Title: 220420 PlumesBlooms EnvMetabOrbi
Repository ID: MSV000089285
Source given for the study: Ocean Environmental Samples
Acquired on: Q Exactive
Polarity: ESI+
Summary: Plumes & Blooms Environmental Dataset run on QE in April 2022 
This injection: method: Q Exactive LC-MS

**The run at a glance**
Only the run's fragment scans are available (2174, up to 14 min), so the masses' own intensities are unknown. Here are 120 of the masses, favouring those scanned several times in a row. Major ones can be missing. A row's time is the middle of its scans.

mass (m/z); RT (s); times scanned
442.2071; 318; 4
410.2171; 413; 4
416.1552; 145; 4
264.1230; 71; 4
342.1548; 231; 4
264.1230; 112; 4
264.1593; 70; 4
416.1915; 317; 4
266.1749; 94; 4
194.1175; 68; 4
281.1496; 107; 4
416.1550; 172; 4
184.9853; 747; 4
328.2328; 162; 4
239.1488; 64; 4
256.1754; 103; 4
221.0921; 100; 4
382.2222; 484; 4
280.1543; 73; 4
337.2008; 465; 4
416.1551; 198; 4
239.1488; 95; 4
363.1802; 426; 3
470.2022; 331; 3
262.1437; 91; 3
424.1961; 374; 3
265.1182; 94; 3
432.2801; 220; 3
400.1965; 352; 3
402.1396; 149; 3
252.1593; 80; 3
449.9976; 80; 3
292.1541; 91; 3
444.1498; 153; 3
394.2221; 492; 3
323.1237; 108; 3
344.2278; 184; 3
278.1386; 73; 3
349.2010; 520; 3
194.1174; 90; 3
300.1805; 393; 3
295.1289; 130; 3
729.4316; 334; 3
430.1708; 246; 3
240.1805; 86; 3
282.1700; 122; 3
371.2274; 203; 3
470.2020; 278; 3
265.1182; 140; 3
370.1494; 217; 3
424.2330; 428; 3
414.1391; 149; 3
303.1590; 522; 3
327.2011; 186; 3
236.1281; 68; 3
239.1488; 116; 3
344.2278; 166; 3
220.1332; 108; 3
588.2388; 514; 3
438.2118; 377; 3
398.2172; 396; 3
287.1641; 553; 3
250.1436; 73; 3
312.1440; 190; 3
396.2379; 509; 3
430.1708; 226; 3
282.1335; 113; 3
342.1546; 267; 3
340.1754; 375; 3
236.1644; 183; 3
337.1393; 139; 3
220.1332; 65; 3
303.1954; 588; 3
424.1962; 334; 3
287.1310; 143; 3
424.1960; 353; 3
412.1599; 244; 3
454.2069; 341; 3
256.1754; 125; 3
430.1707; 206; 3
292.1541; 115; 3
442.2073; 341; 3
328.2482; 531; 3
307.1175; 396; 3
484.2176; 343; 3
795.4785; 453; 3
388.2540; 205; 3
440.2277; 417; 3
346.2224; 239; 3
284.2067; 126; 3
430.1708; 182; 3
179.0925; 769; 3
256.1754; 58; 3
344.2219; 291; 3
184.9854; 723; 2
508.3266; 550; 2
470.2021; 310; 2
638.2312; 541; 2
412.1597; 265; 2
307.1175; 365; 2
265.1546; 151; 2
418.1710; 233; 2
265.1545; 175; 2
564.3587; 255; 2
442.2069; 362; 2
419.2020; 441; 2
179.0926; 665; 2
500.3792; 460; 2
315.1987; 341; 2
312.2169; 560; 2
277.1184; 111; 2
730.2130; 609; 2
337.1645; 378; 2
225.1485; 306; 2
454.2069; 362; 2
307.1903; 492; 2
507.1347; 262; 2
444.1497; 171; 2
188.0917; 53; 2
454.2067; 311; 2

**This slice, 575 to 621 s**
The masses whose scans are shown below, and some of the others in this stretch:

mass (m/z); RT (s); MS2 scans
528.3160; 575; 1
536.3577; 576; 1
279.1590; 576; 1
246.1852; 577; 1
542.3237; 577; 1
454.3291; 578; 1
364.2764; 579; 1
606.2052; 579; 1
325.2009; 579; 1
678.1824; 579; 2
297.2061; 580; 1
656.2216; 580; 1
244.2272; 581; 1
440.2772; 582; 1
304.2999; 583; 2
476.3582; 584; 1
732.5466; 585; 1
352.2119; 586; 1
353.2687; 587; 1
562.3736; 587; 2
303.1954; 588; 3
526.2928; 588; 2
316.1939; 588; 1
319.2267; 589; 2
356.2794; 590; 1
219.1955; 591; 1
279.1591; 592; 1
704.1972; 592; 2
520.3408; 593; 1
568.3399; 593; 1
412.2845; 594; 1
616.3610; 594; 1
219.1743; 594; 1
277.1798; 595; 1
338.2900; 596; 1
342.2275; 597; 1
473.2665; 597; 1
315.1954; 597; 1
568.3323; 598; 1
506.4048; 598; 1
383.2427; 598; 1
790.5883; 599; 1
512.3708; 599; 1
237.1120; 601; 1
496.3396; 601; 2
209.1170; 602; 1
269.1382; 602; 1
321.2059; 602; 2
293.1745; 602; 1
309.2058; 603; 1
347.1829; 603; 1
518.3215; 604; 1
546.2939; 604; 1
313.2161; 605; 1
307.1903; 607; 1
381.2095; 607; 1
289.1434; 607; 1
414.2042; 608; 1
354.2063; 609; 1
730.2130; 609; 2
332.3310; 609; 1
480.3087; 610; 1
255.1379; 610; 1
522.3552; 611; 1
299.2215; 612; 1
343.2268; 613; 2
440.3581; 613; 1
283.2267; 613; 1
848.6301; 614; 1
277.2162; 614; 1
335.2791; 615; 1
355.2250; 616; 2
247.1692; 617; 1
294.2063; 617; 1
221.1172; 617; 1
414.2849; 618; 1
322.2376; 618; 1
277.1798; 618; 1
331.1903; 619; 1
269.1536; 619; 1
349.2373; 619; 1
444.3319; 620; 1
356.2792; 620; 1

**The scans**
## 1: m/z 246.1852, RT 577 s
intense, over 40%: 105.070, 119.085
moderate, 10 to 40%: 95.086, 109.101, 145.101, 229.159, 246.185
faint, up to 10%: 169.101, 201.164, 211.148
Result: Composition C16H24NO+; not identified further. Estimated probability 1.00.
Peak formulas, by exact mass:
m/z 95.086 C7H11+
m/z 105.070 C8H9+
m/z 109.101 C8H13+
m/z 119.085 C9H11+
m/z 169.101 C13H13+
m/z 201.164 C15H21+ loss of CH3NO
m/z 211.148 C16H19+ loss of H2O + NH3
m/z 229.159 C16H21O+ loss of NH3
m/z 246.185 C16H24NO+ precursor

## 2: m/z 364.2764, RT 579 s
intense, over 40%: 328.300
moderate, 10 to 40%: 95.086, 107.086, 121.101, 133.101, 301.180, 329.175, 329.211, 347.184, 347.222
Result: Precursor loses HCl to 328.300. Fragments with one fitting formula: 121.101 C9H13+, 107.086 C8H11+, 95.086 C7H11+. No formula scored well. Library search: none.

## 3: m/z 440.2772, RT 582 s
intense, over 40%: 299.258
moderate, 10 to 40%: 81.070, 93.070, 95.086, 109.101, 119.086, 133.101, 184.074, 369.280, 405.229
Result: Best ion formula, uncertain: C20H43NO7P+. May be an in-source fragment. Estimated probability 0.77.
Peak formulas, by exact mass:
m/z 81.070 C6H9+
m/z 93.070 C7H9+
m/z 95.086 C7H11+
m/z 109.101 C8H13+
m/z 119.086 C9H11+
m/z 184.074 C5H15NO4P+
m/z 299.258 C18H35O3+

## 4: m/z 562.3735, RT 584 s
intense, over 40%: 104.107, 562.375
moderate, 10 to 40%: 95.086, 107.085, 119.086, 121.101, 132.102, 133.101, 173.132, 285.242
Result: Composition C32H52NO7+; not identified further. Estimated probability 0.97.
Peak formulas, by exact mass:
m/z 95.086 C7H11+
m/z 104.107 C5H14NO+
m/z 107.085 C8H11+
m/z 119.086 C9H11+
m/z 121.101 C9H13+
m/z 132.102 C6H14NO2+
m/z 173.132 C13H17+
m/z 285.242 C17H33O3+
m/z 562.375 C32H52NO7+ precursor

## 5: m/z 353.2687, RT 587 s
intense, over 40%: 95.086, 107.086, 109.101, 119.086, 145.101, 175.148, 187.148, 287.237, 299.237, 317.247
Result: C21H37O4+; most likely C21H36O4 as [M+H]+. No structure assigned. Estimated probability 0.96.
Peak formulas, by exact mass:
m/z 95.086 C7H11+
m/z 107.086 C8H11+
m/z 109.101 C8H13+
m/z 119.086 C9H11+
m/z 175.148 C13H19+
m/z 187.148 C14H19+
m/z 287.237 C20H31O+
m/z 299.237 C21H31O+ loss of 3 H2O
m/z 317.247 C21H33O2+ loss of 2 H2O

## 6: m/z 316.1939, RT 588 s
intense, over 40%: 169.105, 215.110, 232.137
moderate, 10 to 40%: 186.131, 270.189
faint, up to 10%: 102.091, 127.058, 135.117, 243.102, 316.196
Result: C16H30NO3S+; most likely C16H29NO3S as [M+H]+. No structure assigned. Estimated probability 0.94.
Peak formulas, by exact mass:
m/z 102.091 C5H12NO+
m/z 127.058 C7H11S+
m/z 135.117 C10H15+
m/z 169.105 C10H17S+
m/z 186.131 C10H20NS+
m/z 215.110 C11H19O2S+
m/z 232.137 C11H22NO2S+ loss of C5H8O
m/z 270.189 C15H28NOS+ loss of CH2O2
m/z 316.196 C16H30NO3S+ precursor

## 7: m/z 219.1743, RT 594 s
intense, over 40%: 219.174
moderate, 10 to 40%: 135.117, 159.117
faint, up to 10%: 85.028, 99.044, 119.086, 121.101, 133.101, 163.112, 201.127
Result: Composition C15H23O+; not identified further. Estimated probability 1.00.
Peak formulas, by exact mass:
m/z 119.086 C9H11+
m/z 121.101 C9H13+ loss of C6H10O
m/z 135.117 C10H15+ loss of C5H8O
m/z 159.117 C12H15+ loss of C3H8O
m/z 163.112 C11H15O+ loss of C4H8
m/z 219.174 C15H23O+ precursor

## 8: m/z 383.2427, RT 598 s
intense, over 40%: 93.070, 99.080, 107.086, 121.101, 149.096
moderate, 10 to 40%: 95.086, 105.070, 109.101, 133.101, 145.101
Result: Composition C21H35O6+; not identified further. Estimated probability 0.99.
Peak formulas, by exact mass:
m/z 93.070 C7H9+
m/z 95.086 C7H11+
m/z 99.080 C6H11O+
m/z 105.070 C8H9+
m/z 107.086 C8H11+
m/z 109.101 C8H13+
m/z 121.101 C9H13+
m/z 149.096 C10H13O+

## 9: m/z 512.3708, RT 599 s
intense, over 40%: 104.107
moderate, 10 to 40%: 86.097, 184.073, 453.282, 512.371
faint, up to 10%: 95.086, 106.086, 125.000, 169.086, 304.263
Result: C25H55NO7P+; most likely C25H54NO7P as [M+H]+. No structure assigned. Estimated probability 0.94. Likely class: Glycerophospholipids.
Chance of each structure for C25H54NO7P [M+H]+:
1-O-(2-methoxyhexadecyl)-glycerol-3-phosphocholine, CCCCCCCCCCCCCCC(COCC(O)COP(=O)([O-])OCC[N+](C)(C)C)OC: 0.24
none of these: 0.76
Peak formulas, by exact mass:
m/z 86.097 C5H12N+
m/z 104.107 C5H14NO+
m/z 106.086 C4H12NO2+
m/z 125.000 C2H6O4P+
m/z 184.073 C5H15NO4P+
m/z 512.371 C25H55NO7P+ precursor

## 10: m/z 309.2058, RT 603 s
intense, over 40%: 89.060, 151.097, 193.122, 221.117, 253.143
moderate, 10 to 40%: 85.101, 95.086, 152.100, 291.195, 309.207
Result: Composition C18H29O4+; not identified further. Estimated probability 0.97.
Peak formulas, by exact mass:
m/z 85.101 C6H13+
m/z 95.086 C7H11+
m/z 151.097 C6H15O4+
m/z 193.122 C12H17O2+
m/z 221.117 C13H17O3+ loss of C5H12O
m/z 253.143 C14H21O4+ loss of C4H8
m/z 291.195 C18H27O3+ loss of H2O
m/z 309.207 C18H29O4+ precursor

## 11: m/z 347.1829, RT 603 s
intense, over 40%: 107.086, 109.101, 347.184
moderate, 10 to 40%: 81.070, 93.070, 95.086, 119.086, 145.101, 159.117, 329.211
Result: Composition C18H28NaO5+; not identified further. This ion alone may not settle the call. Estimated probability 0.95.
Peak formulas, by exact mass:
m/z 81.070 C6H9+
m/z 93.070 C7H9+
m/z 95.086 C7H11+
m/z 107.086 C8H11+
m/z 109.101 C8H13+
m/z 119.086 C9H11+
m/z 159.117 C12H15+
m/z 347.184 C18H28NaO5+ precursor

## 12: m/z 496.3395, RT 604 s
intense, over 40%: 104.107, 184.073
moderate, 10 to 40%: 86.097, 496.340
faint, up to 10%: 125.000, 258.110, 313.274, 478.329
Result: lysophosphatidylcholine; LPC 16:0; C24H50NO7P; [M+H]+.
Peak formulas, by exact mass:
m/z 86.097 C5H12N+
m/z 104.107 C5H14NO+
m/z 125.000 C2H6O4P+
m/z 184.073 C5H15NO4P+
m/z 478.329 C24H49NO6P+ loss of H2O
m/z 496.340 C24H51NO7P+ precursor

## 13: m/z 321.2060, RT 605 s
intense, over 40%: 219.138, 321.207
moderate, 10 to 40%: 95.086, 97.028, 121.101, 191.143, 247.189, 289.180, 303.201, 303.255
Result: C19H29O4+; most likely C19H28O4 as [M+H]+. No structure assigned. Estimated probability 0.70.
Peak formulas, by exact mass:
m/z 95.086 C7H11+
m/z 97.028 C5H5O2+
m/z 121.101 C9H13+
m/z 191.143 C13H19O+
m/z 219.138 C14H19O2+
m/z 289.180 C18H25O3+ loss of CH4O
m/z 321.207 C19H29O4+ precursor

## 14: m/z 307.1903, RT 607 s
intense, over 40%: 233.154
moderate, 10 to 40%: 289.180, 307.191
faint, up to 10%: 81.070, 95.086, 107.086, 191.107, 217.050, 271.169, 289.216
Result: Composition C18H27O4+; not identified further. Estimated probability 1.00.
Peak formulas, by exact mass:
m/z 81.070 C6H9+
m/z 95.086 C7H11+
m/z 107.086 C8H11+
m/z 191.107 C12H15O2+
m/z 233.154 C15H21O2+ loss of C3H6O2
m/z 271.169 C18H23O2+ loss of 2 H2O
m/z 289.180 C18H25O3+ loss of H2O
m/z 307.191 C18H27O4+ precursor

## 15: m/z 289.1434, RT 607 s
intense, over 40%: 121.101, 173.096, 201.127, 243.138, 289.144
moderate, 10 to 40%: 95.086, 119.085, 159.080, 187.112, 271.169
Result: Composition C17H21O4+; not identified further. Estimated probability 0.99.
Peak formulas, by exact mass:
m/z 95.086 C7H11+
m/z 119.085 C9H11+
m/z 121.101 C9H13+
m/z 159.080 C11H11O+
m/z 173.096 C12H13O+
m/z 187.112 C13H15O+
m/z 201.127 C14H17O+ loss of C3H4O3
m/z 243.138 C16H19O2+ loss of CH2O2
m/z 289.144 C17H21O4+ precursor

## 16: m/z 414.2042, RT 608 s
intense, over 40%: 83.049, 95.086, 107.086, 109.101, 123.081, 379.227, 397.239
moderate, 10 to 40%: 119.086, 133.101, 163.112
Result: Best ion formula, uncertain: C21H33ClNO5+. Estimated probability 0.52.
Peak formulas, by exact mass:
m/z 83.049 C5H7O+
m/z 95.086 C7H11+
m/z 107.086 C8H11+
m/z 109.101 C8H13+
m/z 119.086 C9H11+
m/z 123.081 C8H11O+
m/z 163.112 C11H15O+

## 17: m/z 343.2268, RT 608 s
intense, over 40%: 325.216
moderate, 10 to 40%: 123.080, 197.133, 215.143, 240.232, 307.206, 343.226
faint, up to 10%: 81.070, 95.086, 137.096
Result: Composition C22H31O3+; not identified further. Estimated probability 1.00.
Peak formulas, by exact mass:
m/z 81.070 C6H9+
m/z 95.086 C7H11+
m/z 123.080 C8H11O+
m/z 137.096 C9H13O+
m/z 197.133 C15H17+
m/z 215.143 C15H19O+
m/z 307.206 C22H27O+ loss of 2 H2O
m/z 325.216 C22H29O2+ loss of H2O
m/z 343.226 C22H31O3+ precursor

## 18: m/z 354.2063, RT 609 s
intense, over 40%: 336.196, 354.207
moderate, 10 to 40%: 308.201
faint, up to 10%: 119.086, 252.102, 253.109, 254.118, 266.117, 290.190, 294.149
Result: Composition C22H28NO3+; not identified further. Estimated probability 1.00.
Peak formulas, by exact mass:
m/z 119.086 C9H11+
m/z 252.102 C16H14NO2+
m/z 254.118 C16H16NO2+
m/z 266.117 C17H16NO2+ loss of C5H12O
m/z 290.190 C21H24N+ loss of CH2O2 + H2O
m/z 294.149 C19H20NO2+ loss of C3H8O
m/z 308.201 C21H26NO+ loss of CH2O2
m/z 336.196 C22H26NO2+ loss of H2O
m/z 354.207 C22H28NO3+ precursor

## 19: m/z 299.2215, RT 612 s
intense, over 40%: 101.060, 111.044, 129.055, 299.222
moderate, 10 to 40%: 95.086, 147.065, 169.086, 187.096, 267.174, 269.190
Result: Composition C17H31O4+; not identified further. Estimated probability 0.97.
Peak formulas, by exact mass:
m/z 95.086 C7H11+
m/z 101.060 C5H9O2+
m/z 111.044 C6H7O2+
m/z 129.055 C6H9O3+
m/z 147.065 C6H11O4+
m/z 169.086 C9H13O3+
m/z 187.096 C9H15O4+
m/z 299.222 C17H31O4+ precursor

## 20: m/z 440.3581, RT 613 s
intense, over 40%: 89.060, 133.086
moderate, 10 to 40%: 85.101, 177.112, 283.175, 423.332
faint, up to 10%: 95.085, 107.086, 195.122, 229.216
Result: C22H50NO7+; most likely C22H46O7 as [M+NH4]+. No structure assigned. Estimated probability 0.96. Likely class: Organooxygen compounds.
Chance of each structure for C22H46O7 [M+NH4]+:
CCCCCCCCCCOCCOCCOCCOCCOCCOCCO: 0.45
CC(C)CCCCCCCOCCOCCOCCOCCOCCOCCO: 0.06
none of these: 0.49
Peak formulas, by exact mass:
m/z 85.101 C6H13+
m/z 89.060 C4H9O2+
m/z 177.112 C8H17O4+
m/z 229.216 C14H29O2+
m/z 283.175 C12H27O7+
m/z 423.332 C22H47O7+ loss of NH3

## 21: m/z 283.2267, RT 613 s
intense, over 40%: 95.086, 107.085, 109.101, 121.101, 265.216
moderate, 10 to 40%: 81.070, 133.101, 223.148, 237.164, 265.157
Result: Composition C17H31O3+; not identified further. Estimated probability 0.99.
Peak formulas, by exact mass:
m/z 81.070 C6H9+
m/z 95.086 C7H11+
m/z 107.085 C8H11+
m/z 109.101 C8H13+
m/z 121.101 C9H13+
m/z 265.216 C17H29O2+ loss of H2O

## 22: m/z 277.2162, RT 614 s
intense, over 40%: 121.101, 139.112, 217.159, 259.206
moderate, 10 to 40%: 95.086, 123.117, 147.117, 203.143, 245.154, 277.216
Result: Composition C18H29O2+; not identified further. Estimated probability 1.00.
Peak formulas, by exact mass:
m/z 95.086 C7H11+
m/z 121.101 C9H13+
m/z 123.117 C9H15+
m/z 139.112 C9H15O+
m/z 147.117 C11H15+
m/z 203.143 C14H19O+ loss of C4H10O
m/z 217.159 C15H21O+ loss of C3H8O
m/z 259.206 C18H27O+ loss of H2O
m/z 277.216 C18H29O2+ precursor

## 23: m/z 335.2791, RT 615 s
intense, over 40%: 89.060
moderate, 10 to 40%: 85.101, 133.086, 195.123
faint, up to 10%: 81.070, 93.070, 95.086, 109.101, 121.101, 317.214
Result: C18H39O5+; most likely C18H38O5 as [M+H]+. No structure assigned. Estimated probability 0.94. Likely class: Organooxygen compounds.
Peak formulas, by exact mass:
m/z 81.070 C6H9+
m/z 85.101 C6H13+
m/z 93.070 C7H9+
m/z 95.086 C7H11+
m/z 109.101 C8H13+
m/z 121.101 C9H13+
m/z 195.123 C8H19O5+

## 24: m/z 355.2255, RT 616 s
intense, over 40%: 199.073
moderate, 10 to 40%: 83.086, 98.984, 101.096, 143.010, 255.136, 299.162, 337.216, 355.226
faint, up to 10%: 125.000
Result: C16H36O6P+; most likely C16H35O6P as [M+H]+. No structure assigned. Estimated probability 0.97.
Chance of each structure for C16H35O6P [M+H]+:
CCCCOCCOP(=O)(OCCCC)OCCOCCCC (in silico): 0.22
none of these: 0.78
Peak formulas, by exact mass:
m/z 83.086 C6H11+
m/z 98.984 H4O4P+
m/z 101.096 C6H13O+
m/z 125.000 C2H6O4P+
m/z 143.010 C2H8O5P+
m/z 199.073 C6H16O5P+
m/z 255.136 C10H24O5P+
m/z 299.162 C12H28O6P+ loss of C4H8
m/z 355.226 C16H36O6P+ precursor

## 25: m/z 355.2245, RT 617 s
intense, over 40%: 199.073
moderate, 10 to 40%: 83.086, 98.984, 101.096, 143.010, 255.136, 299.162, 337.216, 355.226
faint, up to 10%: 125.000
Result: C16H36O6P+; most likely C16H35O6P as [M+H]+. No structure assigned. Estimated probability 0.96. Likely class: Organic phosphoric acids and derivatives.
Chance of each structure for C16H35O6P [M+H]+:
CCCCOCCOP(=O)(OCCCC)OCCOCCCC (in silico): 0.22
none of these: 0.78
Peak formulas, by exact mass:
m/z 83.086 C6H11+
m/z 98.984 H4O4P+
m/z 101.096 C6H13O+
m/z 125.000 C2H6O4P+
m/z 143.010 C2H8O5P+
m/z 199.073 C6H16O5P+
m/z 255.136 C10H24O5P+
m/z 299.162 C12H28O6P+ loss of C4H8
m/z 355.226 C16H36O6P+ precursor

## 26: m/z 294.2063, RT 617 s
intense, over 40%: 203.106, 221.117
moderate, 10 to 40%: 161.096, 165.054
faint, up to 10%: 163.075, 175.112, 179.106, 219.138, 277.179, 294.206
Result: Composition C17H28NO3+; not identified further. Estimated probability 1.00.
Peak formulas, by exact mass:
m/z 161.096 C11H13O+
m/z 165.054 C9H9O3+
m/z 175.112 C12H15O+
m/z 179.106 C11H15O2+
m/z 221.117 C13H17O3+ loss of C4H11N
m/z 294.206 C17H28NO3+ precursor

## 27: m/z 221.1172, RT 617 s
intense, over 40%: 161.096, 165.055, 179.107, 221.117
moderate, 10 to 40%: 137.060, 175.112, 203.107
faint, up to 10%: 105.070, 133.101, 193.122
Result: Composition C13H17O3+; not identified further. Estimated probability 1.00.
Peak formulas, by exact mass:
m/z 137.060 C8H9O2+ loss of C5H8O
m/z 161.096 C11H13O+ loss of C2H4O2
m/z 165.055 C9H9O3+ loss of C4H8
m/z 175.112 C12H15O+ loss of CH2O2
m/z 179.107 C11H15O2+ loss of C2H2O
m/z 193.122 C12H17O2+ loss of CO
m/z 203.107 C13H15O2+ loss of H2O
m/z 221.117 C13H17O3+ precursor

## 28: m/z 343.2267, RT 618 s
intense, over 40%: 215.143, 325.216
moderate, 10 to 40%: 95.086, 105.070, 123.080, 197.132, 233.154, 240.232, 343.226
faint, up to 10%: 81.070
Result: Composition C22H31O3+; not identified further. Estimated probability 1.00.
Peak formulas, by exact mass:
m/z 81.070 C6H9+
m/z 95.086 C7H11+
m/z 105.070 C8H9+
m/z 123.080 C8H11O+
m/z 197.132 C15H17+
m/z 215.143 C15H19O+
m/z 233.154 C15H21O2+
m/z 325.216 C22H29O2+ loss of H2O
m/z 343.226 C22H31O3+ precursor

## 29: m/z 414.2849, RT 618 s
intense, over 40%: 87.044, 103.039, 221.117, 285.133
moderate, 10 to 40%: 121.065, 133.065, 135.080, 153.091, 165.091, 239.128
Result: Composition C22H40NO6+; not identified further. Estimated probability 0.93.
Peak formulas, by exact mass:
m/z 87.044 C4H7O2+
m/z 103.039 C4H7O3+
m/z 121.065 C8H9O+
m/z 133.065 C9H9O+
m/z 135.080 C9H11O+
m/z 153.091 C9H13O2+
m/z 165.091 C10H13O2+
m/z 221.117 C13H17O3+
m/z 239.128 C13H19O4+
m/z 285.133 C14H21O6+

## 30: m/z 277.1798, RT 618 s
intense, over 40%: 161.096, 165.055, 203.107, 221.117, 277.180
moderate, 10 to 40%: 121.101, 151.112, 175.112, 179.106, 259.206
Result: Composition C17H25O3+; not identified further. Estimated probability 1.00.
Peak formulas, by exact mass:
m/z 121.101 C9H13+
m/z 151.112 C10H15O+
m/z 161.096 C11H13O+
m/z 165.055 C9H9O3+
m/z 175.112 C12H15O+
m/z 179.106 C11H15O2+ loss of C6H10O
m/z 203.107 C13H15O2+ loss of C4H10O
m/z 221.117 C13H17O3+ loss of C4H8
m/z 277.180 C17H25O3+ precursor

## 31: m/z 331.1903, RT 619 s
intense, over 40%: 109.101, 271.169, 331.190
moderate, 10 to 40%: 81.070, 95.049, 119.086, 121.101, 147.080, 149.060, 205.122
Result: Composition C20H27O4+; not identified further. Estimated probability 1.00.
Peak formulas, by exact mass:
m/z 81.070 C6H9+
m/z 95.049 C6H7O+
m/z 109.101 C8H13+
m/z 119.086 C9H11+
m/z 121.101 C9H13+
m/z 147.080 C10H11O+
m/z 149.060 C9H9O2+
m/z 205.122 C13H17O2+
m/z 271.169 C18H23O2+ loss of C2H4O2
m/z 331.190 C20H27O4+ precursor

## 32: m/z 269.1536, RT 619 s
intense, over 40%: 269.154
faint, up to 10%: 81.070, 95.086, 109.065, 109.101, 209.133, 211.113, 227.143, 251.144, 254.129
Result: Composition C18H21O2+; not identified further. Estimated probability 0.99.
Peak formulas, by exact mass:
m/z 81.070 C6H9+
m/z 95.086 C7H11+
m/z 109.065 C7H9O+
m/z 109.101 C8H13+
m/z 209.133 C16H17+ loss of C2H4O2
m/z 211.113 C15H15O+ loss of C3H6O
m/z 227.143 C16H19O+ loss of C2H2O
m/z 251.144 C18H19O+ loss of H2O
m/z 269.154 C18H21O2+ precursor

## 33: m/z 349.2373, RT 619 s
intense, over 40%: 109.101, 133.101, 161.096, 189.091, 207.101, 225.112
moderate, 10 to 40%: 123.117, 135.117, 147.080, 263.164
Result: Composition C21H33O4+; not identified further. Estimated probability 1.00.
Peak formulas, by exact mass:
m/z 109.101 C8H13+
m/z 123.117 C9H15+
m/z 135.117 C10H15+
m/z 147.080 C10H11O+
m/z 161.096 C11H13O+
m/z 189.091 C12H13O2+
m/z 207.101 C12H15O3+
m/z 225.112 C12H17O4+
m/z 263.164 C16H23O3+ loss of C5H10O

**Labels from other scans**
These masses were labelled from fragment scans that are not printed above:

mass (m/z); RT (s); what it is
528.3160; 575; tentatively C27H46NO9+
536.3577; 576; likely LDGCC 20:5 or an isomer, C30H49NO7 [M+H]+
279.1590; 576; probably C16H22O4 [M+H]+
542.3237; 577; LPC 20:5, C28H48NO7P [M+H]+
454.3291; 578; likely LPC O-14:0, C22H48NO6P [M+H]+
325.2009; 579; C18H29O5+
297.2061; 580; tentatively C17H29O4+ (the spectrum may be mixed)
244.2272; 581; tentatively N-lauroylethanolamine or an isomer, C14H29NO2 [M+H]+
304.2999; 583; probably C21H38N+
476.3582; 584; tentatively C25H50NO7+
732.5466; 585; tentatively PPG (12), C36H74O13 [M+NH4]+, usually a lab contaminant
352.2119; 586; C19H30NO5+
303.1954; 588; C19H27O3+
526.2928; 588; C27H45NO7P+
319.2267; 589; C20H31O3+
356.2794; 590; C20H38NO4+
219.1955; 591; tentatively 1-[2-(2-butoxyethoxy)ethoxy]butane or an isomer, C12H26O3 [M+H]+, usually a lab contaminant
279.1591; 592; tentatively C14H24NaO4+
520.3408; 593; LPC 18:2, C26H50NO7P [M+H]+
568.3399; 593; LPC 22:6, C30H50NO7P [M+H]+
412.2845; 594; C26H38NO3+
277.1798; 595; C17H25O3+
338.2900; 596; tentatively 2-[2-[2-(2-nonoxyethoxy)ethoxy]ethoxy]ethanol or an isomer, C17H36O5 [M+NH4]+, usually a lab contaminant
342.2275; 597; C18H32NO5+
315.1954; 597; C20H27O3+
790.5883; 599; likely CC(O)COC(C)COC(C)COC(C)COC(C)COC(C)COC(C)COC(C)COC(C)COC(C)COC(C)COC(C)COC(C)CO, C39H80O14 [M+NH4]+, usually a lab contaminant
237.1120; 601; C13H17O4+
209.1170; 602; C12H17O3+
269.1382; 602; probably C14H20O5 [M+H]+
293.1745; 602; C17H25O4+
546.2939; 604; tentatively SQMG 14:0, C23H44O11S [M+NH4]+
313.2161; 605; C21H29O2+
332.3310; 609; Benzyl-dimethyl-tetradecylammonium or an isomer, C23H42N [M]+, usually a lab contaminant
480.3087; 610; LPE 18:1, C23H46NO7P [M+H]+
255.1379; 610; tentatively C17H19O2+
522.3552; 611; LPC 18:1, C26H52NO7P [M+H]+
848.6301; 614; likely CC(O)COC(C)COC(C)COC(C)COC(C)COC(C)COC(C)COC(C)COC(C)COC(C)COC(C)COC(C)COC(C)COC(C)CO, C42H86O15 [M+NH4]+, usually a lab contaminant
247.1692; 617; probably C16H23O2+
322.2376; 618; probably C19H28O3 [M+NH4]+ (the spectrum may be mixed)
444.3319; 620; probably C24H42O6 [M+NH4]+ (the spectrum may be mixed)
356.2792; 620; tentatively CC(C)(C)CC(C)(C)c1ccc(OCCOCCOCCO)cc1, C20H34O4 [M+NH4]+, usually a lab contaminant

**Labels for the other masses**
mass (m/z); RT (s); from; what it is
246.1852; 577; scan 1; C16H24NO+
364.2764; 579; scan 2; unknown
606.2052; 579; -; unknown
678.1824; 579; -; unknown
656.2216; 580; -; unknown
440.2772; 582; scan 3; tentatively C20H43NO7P+
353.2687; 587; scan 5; probably C21H36O4 [M+H]+
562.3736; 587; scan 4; C32H52NO7+
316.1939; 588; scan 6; probably C16H29NO3S [M+H]+
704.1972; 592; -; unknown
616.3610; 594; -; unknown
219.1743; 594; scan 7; C15H23O+
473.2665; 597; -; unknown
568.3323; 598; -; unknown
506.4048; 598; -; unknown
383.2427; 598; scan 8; C21H35O6+
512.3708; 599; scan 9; probably C25H54NO7P [M+H]+
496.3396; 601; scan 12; LPC 16:0, C24H50NO7P [M+H]+
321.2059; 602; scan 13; probably C19H28O4 [M+H]+
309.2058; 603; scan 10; C18H29O4+
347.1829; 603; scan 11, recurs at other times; probably C18H28NaO5+ (perhaps background, or a peak's tail)
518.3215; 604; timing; probably [M+Na]+ of the molecule that gives 496.3396 (LPC 16:0)
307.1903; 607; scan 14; C18H27O4+
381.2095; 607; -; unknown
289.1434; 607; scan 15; C17H21O4+
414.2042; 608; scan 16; tentatively C21H33ClNO5+
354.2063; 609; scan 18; C22H28NO3+
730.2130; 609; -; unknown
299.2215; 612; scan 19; C17H31O4+
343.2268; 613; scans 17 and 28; C22H31O3+
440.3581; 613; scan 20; probably C22H46O7 [M+NH4]+
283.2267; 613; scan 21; C17H31O3+
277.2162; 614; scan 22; C18H29O2+
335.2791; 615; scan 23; probably C18H38O5 [M+H]+
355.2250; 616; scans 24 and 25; probably C16H35O6P [M+H]+
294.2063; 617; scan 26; C17H28NO3+
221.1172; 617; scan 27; C13H17O3+
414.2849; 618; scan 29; C22H40NO6+
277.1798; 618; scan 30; C17H25O3+
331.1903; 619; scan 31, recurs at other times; C20H27O4+ (perhaps background, or a peak's tail)
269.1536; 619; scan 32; C18H21O2+
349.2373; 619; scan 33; C21H33O4+

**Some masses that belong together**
- At 601 s, 2 masses probably come from one molecule, LPC 16:0 (C24H50NO7P): 496.3396 [M+H]+ and 518.3215 [M+Na]+.